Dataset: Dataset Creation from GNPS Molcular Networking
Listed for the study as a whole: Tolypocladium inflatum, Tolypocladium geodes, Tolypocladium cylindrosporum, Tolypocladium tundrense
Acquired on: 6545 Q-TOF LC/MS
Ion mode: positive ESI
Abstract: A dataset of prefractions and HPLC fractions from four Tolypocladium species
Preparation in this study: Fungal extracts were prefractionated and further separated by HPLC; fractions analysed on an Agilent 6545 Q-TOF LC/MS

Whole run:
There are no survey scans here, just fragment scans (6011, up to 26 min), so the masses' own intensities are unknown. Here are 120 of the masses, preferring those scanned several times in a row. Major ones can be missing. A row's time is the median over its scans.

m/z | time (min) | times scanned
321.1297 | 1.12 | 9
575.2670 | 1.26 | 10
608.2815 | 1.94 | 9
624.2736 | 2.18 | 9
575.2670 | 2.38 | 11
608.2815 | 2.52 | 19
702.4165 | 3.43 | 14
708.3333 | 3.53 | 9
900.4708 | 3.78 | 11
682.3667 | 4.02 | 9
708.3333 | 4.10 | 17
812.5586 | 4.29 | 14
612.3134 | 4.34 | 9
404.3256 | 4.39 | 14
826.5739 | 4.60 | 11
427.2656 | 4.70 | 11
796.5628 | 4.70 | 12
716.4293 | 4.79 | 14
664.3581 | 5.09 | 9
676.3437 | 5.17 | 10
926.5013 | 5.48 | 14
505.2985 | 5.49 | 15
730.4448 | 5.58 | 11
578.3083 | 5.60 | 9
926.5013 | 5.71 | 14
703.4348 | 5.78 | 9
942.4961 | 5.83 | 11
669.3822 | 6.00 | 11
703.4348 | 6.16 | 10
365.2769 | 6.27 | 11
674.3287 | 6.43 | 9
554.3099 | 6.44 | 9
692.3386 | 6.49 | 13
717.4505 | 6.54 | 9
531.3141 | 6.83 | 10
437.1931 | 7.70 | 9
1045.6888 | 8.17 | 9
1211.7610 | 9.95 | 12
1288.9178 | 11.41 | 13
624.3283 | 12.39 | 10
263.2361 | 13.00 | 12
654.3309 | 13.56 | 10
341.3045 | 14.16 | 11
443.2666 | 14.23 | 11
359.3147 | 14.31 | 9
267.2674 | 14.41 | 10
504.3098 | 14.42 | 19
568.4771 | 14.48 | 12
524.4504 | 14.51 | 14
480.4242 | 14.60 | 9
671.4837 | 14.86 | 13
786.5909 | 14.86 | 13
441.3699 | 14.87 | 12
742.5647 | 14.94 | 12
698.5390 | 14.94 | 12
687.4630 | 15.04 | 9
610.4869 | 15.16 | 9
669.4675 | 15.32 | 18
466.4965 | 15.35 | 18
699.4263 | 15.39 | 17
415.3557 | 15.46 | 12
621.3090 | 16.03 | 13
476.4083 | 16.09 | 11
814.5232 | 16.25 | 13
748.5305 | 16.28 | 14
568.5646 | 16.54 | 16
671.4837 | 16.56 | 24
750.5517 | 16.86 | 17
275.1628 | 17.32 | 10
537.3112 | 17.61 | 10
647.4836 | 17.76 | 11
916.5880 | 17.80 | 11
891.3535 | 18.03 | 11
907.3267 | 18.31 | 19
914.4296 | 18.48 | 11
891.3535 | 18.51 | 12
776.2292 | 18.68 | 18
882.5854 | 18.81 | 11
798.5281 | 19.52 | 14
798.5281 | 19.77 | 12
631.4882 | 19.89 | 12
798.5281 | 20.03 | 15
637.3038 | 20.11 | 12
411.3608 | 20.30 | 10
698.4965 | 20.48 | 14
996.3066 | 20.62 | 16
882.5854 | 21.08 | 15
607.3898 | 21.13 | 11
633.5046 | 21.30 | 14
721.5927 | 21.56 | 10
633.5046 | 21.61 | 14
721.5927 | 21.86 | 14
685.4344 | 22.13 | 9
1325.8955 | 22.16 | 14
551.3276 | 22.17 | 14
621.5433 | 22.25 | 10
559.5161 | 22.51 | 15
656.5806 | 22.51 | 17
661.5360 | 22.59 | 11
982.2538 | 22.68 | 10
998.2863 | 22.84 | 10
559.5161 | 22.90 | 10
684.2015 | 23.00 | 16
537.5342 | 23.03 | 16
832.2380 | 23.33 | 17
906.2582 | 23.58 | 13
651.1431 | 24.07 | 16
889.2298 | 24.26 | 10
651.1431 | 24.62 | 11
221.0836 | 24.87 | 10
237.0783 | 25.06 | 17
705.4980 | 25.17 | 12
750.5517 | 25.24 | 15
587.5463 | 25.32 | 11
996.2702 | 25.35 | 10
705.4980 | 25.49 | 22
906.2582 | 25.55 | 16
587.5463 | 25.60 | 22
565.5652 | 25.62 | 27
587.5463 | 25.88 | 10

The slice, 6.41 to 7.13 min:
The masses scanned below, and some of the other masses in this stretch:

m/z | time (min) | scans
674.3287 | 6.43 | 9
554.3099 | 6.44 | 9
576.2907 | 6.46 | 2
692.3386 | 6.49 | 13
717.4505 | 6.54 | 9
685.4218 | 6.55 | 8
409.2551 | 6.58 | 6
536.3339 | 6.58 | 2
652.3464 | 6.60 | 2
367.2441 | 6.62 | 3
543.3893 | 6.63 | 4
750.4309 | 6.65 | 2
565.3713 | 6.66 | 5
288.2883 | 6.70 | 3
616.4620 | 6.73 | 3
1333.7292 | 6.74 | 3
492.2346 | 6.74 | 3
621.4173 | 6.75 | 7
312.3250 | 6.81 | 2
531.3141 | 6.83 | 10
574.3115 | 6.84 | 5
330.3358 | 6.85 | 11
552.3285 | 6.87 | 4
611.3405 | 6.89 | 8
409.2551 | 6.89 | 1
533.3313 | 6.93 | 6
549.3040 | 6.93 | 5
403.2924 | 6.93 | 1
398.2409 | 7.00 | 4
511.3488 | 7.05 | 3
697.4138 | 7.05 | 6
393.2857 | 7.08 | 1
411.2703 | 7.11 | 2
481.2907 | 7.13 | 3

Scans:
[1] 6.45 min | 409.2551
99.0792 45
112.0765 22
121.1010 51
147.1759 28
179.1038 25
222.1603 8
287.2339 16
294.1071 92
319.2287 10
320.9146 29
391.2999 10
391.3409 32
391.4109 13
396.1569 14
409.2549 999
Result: Fragments with one fitting formula: 121.1010 C9H13+, 112.0765 C6H10NO+.

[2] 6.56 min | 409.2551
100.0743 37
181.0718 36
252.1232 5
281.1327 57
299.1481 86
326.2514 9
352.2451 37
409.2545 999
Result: Ion formula probably C21H38NaO6+.

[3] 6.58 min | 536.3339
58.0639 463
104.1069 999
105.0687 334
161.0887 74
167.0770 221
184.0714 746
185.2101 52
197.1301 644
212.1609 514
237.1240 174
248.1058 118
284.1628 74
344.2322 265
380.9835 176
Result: Ion formula C26H51NO8P+; adduct and structure open. This scan alone may not settle the call.

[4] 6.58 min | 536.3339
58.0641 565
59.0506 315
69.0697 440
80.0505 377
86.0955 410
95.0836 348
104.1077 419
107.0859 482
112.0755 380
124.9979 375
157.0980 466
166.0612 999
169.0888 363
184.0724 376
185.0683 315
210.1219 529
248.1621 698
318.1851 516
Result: Tentatively the lipid LPC 18:2;O (C26H50NO8P, [M+H]+). This scan alone may not settle the call. Confidence 0.85.
Peaks: 58.0641: C3H8N+; 69.0697: C5H9+; 86.0955: C5H12N+; 104.1077: C5H14NO+; 107.0859: C8H11+; 112.0755: C6H10NO+; 166.0612: C9H10O3+•; 169.0888: C12H11N+•; 184.0724: C5H15NO4P+; 185.0683: C8H11NO4+•

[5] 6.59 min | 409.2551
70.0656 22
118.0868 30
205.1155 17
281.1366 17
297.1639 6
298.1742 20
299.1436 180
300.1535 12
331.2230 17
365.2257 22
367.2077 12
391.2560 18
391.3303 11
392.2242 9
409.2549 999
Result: Fragments with one fitting formula: 118.0868 C5H12NO2+, 70.0656 C4H8N+.

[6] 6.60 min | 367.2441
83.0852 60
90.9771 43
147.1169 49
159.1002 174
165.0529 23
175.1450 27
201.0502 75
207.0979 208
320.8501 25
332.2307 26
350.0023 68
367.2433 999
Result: Fragments with one fitting formula: 147.1169 C11H15+, 83.0852 C6H11+.

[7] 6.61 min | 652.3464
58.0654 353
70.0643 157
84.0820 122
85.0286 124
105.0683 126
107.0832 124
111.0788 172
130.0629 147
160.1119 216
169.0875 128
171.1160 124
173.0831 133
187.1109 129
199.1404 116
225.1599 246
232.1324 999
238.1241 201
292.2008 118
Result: Fragments with one fitting formula: 171.1160 C13H15+, 160.1119 C11H14N+, 85.0286 C4H5O2+, 70.0643 C4H8N+, 58.0654 C3H8N+. Commonly read as 70.0643 (proline immonium), though other structures fit.

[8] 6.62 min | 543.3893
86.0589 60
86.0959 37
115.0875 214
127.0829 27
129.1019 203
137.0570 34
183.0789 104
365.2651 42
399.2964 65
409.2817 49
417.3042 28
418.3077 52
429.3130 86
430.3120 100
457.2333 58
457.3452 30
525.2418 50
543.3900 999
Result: Fragments with one fitting formula: 86.0959 C5H12N+, 86.0589 C4H8NO+. Commonly read as 86.0959 (leucine or isoleucine immonium), though other structures fit.

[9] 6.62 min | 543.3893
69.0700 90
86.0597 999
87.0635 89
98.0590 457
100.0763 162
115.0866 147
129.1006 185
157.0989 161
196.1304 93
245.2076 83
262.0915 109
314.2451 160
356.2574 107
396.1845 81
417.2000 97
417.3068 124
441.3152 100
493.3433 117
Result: Fragments with one fitting formula: 115.0866 C5H11N2O+, 100.0763 C5H10NO+, 86.0597 C4H8NO+, 69.0700 C5H9+.

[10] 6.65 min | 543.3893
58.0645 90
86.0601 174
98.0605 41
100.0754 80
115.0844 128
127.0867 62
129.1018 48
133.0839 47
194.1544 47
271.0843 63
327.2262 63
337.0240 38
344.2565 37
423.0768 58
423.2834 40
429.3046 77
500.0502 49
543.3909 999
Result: Fragments with one fitting formula: 127.0867 C6H11N2O+, 98.0605 C5H8NO+, 86.0601 C4H8NO+, 58.0645 C3H8N+.

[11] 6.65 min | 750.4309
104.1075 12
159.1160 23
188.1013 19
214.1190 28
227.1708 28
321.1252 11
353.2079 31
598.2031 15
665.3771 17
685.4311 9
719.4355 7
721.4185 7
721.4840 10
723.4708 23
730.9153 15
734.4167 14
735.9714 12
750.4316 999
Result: Fragments with one fitting formula: 159.1160 C12H15+, 104.1075 C5H14NO+. Commonly read as 104.1075 (choline), though other structures fit.

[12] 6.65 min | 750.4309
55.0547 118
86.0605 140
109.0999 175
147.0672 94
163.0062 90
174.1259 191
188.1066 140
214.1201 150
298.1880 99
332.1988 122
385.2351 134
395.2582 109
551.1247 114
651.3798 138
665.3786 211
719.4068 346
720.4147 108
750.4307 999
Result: Fragments with one fitting formula: 86.0605 C4H8NO+, 55.0547 C4H7+.

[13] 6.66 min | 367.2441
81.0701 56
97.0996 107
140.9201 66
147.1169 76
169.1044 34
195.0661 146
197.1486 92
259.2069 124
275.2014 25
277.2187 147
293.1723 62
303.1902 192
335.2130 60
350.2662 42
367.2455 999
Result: Fragments with one fitting formula: 147.1169 C11H15+, 81.0701 C6H9+.

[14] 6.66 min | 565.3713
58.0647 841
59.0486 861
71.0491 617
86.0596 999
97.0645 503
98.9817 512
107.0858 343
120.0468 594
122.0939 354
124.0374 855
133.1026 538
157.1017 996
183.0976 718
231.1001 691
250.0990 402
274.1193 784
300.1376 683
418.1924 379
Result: Fragments with one fitting formula: 157.1017 C12H13+, 107.0858 C8H11+, 86.0596 C4H8NO+, 59.0486 C3H7O+, 58.0647 C3H8N+.

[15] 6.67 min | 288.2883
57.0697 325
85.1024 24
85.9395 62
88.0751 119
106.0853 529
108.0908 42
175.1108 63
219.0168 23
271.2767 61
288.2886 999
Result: Ion formula C17H38NO2+; adduct and structure open. Confidence 1.00.
Peaks: 57.0697: C4H9+; 288.2886: C17H38NO2+ (precursor)

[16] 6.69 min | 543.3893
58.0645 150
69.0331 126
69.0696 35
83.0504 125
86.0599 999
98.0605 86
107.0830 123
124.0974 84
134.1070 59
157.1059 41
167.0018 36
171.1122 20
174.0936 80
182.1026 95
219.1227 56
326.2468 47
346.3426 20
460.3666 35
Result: Fragments with one fitting formula: 98.0605 C5H8NO+, 86.0599 C4H8NO+, 58.0645 C3H8N+.

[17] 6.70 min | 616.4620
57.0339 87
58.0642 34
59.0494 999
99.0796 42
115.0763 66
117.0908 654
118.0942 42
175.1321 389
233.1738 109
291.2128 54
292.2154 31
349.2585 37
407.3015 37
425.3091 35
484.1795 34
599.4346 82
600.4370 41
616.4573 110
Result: Likely PPG (10), CC(O)COC(C)COC(C)COC(C)COC(C)COC(C)COC(C)COC(C)COC(C)COC(C)CO (C30H62O11, [M+NH4]+). Confidence 0.78.
Peaks: 57.0339: C3H5O+; 59.0494: C3H7O+; 99.0796: C6H11O+; 117.0908: C6H13O2+; 175.1321: C9H19O3+; 233.1738: C12H25O4+; 599.4346: C30H63O11+ (loss of NH3); 616.4573: C30H66NO11+ (precursor)
Candidates for C30H62O11 [M+NH4]+, with the chance of each: PPG (10), CC(O)COC(C)COC(C)COC(C)COC(C)COC(C)COC(C)COC(C)COC(C)COC(C)CO, p=0.78; CC(O)COC(C)COC(C)COC(C)COC(C)COCC(C)OCC(C)OCC(C)OCC(C)OCC(C)O, p=0.06; not listed, p=0.16

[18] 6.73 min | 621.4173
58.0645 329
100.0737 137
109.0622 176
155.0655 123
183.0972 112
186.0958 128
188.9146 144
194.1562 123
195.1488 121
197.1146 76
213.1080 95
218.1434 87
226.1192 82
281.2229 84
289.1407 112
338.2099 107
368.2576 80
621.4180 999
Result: Comes out with scan 17, and together they fit one molecule, C30H62O11, as [M+NH4]+ there and [M+Na]+ here. The ion is then C30H62NaO11+.

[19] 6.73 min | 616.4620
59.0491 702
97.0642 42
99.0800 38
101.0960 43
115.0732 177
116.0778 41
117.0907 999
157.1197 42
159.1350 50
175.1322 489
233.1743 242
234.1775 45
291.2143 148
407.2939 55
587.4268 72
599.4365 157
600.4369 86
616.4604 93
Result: Likely PPG (10), CC(O)COC(C)COC(C)COC(C)COC(C)COC(C)COC(C)COC(C)COC(C)COC(C)CO or a close isomer (C30H62O11, [M+NH4]+). Confidence 0.89. Likely class: Organooxygen compounds.
Peaks: 59.0491: C3H7O+; 97.0642: C6H9O+; 101.0960: C6H13O+; 117.0907: C6H13O2+; 175.1322: C9H19O3+; 233.1743: C12H25O4+; 599.4365: C30H63O11+ (loss of NH3); 616.4604: C30H66NO11+ (precursor)
Candidates for C30H62O11 [M+NH4]+, with the chance of each: PPG (10), CC(O)COC(C)COC(C)COC(C)COC(C)COC(C)COC(C)COC(C)COC(C)COC(C)CO, p=0.45; CC(O)COC(C)COC(C)COC(C)COC(C)COCC(C)OCC(C)OCC(C)OCC(C)OCC(C)O, p=0.10; not listed, p=0.45

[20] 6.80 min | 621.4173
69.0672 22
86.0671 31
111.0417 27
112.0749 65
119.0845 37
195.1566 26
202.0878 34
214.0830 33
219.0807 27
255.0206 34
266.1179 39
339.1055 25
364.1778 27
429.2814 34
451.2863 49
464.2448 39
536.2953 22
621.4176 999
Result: Appears at about the same time as scan 17, and together they fit one molecule, C30H62O11, as [M+NH4]+ there and [M+Na]+ here. So this ion is probably C30H62NaO11+.

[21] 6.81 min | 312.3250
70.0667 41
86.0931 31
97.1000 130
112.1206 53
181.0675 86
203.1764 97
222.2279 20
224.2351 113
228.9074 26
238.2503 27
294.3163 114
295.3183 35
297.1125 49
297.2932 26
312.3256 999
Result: Ion formula probably C20H42NO+.

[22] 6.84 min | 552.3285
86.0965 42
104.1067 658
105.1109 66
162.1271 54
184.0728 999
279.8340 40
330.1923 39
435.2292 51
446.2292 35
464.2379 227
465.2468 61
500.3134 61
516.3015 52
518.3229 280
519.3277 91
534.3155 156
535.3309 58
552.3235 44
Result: C26H51NO9P+; most likely C26H50NO9P as [M+H]+. No structure assigned. Confidence 0.93.
Peaks: 86.0965: C5H12N+; 104.1067: C5H14NO+; 162.1271: C11H16N+; 184.0728: C5H15NO4P+; 435.2292: C24H36O5P+; 464.2379: C21H39NO8P+ (loss of C5H12O); 534.3155: C26H49NO8P+ (loss of H2O); 552.3235: C26H51NO9P+ (precursor)

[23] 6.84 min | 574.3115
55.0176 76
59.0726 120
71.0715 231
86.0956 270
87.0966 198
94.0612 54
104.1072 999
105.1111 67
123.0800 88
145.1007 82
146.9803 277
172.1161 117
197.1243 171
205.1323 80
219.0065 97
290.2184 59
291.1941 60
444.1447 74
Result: Appears at about the same time as scan 22, and together they fit one molecule, C26H50NO9P, as [M+H]+ there and [M+Na]+ here. That would make the ion C26H50NNaO9P+.
Peaks: 55.0176: C3H3O+; 86.0956: C5H12N+; 104.1072: C5H14NO+; 123.0800: C8H11O+; 145.1007: C11H13+; 146.9803: C3HNO6+•

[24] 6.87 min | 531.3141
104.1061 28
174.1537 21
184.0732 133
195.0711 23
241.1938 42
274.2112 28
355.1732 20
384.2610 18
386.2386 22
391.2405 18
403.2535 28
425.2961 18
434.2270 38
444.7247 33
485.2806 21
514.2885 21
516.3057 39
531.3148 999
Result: Losses from the precursor: NH3 to 514.2885. Fragments with one fitting formula: 104.1061 C5H14NO+. Commonly read as 104.1061 (choline), though other structures fit.

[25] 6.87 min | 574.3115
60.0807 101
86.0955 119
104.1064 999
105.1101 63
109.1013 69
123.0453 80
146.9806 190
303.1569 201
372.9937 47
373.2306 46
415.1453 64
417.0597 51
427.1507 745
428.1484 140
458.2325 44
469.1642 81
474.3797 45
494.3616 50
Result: Appears at about the same time as scan 22, and together they fit one molecule, C26H50NO9P, as [M+H]+ there and [M+Na]+ here. The ion is then C26H50NNaO9P+.
Peaks: 60.0807: C3H10N+; 86.0955: C5H12N+; 104.1064: C5H14NO+; 109.1013: C8H13+; 146.9806: C2H5NaO4P+

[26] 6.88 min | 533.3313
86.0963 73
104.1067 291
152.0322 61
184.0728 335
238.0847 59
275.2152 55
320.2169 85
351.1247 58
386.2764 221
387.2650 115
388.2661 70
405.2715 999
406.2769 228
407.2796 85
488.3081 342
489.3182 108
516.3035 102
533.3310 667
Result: Tentative formulas, best first: C28H45N4O6+ 0.31. Losses from the precursor: NH3 to 516.3035, CH3NO to 488.3081. Fragments with one fitting formula: 104.1067 C5H14NO+, 86.0963 C5H12N+. Commonly read as 104.1067 (choline), though other structures fit.

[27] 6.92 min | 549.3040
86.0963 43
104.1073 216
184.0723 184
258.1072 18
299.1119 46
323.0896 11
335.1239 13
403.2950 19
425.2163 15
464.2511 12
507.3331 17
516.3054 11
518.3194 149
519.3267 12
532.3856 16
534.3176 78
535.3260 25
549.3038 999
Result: Fragments with one fitting formula: 104.1073 C5H14NO+, 86.0963 C5H12N+. Commonly read as 104.1073 (choline), though other structures fit.

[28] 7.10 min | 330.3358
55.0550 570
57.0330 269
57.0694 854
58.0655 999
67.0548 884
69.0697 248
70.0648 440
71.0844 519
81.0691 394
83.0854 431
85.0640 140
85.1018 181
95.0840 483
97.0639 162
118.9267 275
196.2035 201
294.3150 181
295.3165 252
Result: Ion formula probably C20H44NO2+. Confidence 0.65.
Peaks: 55.0550: C4H7+; 57.0330: C3H5O+; 57.0694: C4H9+; 67.0548: C5H7+; 69.0697: C5H9+; 71.0844: C5H11+; 81.0691: C6H9+; 83.0854: C6H11+; 85.0640: C5H9O+; 85.1018: C6H13+; 97.0639: C6H9O+; 294.3150: C20H40N+ (loss of 2 H2O)

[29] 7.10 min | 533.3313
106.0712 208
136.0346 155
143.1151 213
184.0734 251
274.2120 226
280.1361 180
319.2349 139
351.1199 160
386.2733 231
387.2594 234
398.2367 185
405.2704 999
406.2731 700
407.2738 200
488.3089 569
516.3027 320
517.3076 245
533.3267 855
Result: Losses from the precursor: NH3 to 516.3027, CH3NO to 488.3089.

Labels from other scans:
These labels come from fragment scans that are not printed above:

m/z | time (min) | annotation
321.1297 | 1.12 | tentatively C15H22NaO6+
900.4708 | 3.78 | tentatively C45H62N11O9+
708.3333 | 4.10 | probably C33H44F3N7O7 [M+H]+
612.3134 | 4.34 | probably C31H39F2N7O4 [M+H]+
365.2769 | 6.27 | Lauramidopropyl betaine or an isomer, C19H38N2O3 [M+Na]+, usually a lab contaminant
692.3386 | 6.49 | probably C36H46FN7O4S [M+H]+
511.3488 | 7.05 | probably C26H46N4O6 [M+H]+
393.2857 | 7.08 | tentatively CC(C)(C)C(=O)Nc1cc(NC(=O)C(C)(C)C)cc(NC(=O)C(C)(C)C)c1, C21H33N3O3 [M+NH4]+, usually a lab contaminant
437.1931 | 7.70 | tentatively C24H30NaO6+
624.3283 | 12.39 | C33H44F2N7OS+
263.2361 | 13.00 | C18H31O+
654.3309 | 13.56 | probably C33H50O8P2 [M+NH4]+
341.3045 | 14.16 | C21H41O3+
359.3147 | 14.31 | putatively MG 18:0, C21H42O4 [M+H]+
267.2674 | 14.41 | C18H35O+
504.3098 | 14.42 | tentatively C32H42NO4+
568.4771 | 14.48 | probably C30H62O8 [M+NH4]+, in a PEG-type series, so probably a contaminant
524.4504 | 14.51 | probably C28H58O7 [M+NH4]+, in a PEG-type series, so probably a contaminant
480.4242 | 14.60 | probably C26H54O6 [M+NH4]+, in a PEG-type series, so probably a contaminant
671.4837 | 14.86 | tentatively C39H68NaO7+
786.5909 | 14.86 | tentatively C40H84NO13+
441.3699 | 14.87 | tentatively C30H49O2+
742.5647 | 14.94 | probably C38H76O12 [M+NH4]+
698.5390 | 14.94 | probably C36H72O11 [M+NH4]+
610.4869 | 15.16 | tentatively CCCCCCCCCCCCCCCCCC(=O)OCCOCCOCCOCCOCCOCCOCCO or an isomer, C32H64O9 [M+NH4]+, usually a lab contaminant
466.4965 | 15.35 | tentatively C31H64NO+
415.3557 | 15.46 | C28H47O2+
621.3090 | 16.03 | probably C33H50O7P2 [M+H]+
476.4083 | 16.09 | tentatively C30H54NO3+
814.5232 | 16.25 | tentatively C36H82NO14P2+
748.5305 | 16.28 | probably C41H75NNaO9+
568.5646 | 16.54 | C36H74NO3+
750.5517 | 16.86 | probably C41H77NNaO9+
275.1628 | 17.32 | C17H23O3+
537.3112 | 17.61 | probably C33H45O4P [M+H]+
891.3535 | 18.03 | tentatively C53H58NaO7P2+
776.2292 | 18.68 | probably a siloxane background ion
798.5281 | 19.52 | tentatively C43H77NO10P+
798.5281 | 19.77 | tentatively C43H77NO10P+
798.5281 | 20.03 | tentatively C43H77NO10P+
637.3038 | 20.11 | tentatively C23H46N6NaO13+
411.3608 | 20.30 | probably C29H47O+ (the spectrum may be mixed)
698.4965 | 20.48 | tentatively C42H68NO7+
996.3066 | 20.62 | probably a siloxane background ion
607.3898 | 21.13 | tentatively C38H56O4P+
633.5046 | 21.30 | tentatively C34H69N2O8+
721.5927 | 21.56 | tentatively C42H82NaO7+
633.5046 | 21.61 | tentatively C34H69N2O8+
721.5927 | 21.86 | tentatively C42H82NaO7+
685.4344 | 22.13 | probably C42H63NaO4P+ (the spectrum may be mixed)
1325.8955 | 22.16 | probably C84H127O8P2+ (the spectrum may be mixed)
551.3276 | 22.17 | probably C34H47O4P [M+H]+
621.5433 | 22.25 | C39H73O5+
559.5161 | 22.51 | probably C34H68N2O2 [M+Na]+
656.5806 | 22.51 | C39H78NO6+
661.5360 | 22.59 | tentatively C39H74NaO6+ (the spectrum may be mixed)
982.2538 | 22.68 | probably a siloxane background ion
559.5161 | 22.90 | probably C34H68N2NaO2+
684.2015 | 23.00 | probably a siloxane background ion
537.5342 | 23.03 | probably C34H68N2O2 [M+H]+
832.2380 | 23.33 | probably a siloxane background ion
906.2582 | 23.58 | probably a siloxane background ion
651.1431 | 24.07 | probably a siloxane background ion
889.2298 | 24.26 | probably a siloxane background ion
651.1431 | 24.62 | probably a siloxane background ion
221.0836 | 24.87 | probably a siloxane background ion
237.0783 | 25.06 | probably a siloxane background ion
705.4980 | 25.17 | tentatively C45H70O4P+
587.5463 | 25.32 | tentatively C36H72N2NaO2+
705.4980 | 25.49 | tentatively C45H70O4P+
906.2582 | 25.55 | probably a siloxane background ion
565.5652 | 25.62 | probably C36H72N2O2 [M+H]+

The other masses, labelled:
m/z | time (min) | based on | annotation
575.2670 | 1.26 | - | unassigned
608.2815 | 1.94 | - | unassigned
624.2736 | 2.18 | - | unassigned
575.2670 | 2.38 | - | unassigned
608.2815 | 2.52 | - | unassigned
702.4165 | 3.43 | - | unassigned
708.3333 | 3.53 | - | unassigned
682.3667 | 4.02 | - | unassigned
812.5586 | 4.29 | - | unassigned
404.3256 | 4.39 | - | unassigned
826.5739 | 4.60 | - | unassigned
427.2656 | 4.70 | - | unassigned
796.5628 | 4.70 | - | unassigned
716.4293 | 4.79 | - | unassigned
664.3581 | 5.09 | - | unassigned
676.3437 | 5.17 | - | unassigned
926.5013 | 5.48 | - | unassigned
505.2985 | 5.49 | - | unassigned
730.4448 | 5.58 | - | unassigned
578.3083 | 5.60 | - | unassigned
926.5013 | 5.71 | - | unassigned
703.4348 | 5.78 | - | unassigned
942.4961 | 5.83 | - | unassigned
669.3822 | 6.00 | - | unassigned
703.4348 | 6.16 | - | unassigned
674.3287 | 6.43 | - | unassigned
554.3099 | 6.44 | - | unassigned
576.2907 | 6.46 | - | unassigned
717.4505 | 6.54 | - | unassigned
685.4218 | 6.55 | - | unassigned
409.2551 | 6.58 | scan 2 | tentatively C21H38NaO6+
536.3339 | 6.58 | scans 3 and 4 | tentatively LPC 18:2;O, C26H50NO8P [M+H]+
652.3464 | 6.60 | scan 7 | unassigned
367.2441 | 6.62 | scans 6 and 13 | unassigned
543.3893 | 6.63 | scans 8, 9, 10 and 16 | unassigned
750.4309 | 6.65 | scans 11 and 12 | unassigned
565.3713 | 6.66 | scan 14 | unassigned
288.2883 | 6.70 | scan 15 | C17H38NO2+
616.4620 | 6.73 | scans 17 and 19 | likely PPG (10), C30H62O11 [M+NH4]+, usually a lab contaminant
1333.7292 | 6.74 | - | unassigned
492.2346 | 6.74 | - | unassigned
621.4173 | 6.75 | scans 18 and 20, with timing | probably [M+Na]+ of the molecule that gives 616.4620 (likely PPG (10)), usually a lab contaminant
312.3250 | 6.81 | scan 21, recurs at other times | tentatively C20H42NO+ (perhaps background, or a peak's tail)
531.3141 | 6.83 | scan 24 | unassigned
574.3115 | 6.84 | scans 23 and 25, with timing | probably [M+Na]+ of the molecule that gives 552.3285 (C26H50NO9P)
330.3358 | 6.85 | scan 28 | tentatively C20H44NO2+
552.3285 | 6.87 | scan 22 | probably C26H50NO9P [M+H]+
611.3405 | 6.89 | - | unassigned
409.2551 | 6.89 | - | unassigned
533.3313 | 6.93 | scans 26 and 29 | unassigned
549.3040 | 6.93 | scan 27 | unassigned
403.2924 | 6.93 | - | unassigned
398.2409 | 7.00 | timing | probably [M+Na]+ of the molecule that gives 393.2857 (C21H33N3O3), usually a lab contaminant
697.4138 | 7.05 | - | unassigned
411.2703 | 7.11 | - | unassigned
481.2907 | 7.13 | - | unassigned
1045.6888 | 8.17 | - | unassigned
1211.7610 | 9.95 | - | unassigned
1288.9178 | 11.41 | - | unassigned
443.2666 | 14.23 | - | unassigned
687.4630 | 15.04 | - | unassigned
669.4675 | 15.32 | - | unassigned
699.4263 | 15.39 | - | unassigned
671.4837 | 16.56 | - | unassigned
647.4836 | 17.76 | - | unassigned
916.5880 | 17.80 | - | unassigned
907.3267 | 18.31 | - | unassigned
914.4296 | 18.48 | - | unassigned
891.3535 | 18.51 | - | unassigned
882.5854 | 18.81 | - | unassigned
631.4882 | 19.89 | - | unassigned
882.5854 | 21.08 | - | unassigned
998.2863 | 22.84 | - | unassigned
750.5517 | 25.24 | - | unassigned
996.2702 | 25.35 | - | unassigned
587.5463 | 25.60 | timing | probably [M+Na]+ of the molecule that gives 565.5652 (C36H72N2O2)
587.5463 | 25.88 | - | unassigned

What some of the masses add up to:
- At 6.73 min, 2 masses probably come from one molecule, likely PPG (10) (C30H62O11), usually a lab contaminant: 616.4620 [M+NH4]+ and 621.4173 [M+Na]+.
- At 6.87 min, 2 masses probably come from one molecule, C26H50NO9P: 552.3285 [M+H]+ and 574.3115 [M+Na]+.
- At 7.08 min, 2 masses probably come from one molecule, tentatively CC(C)(C)C(=O)Nc1cc(NC(=O)C(C)(C)C)cc(NC(=O)C(C)(C)C)c1 (C21H33N3O3), usually a lab contaminant: 393.2857 [M+NH4]+ and 398.2409 [M+Na]+.
- At 25.62 min, 2 masses probably come from one molecule, C36H72N2O2: 565.5652 [M+H]+ and 587.5463 [M+Na]+.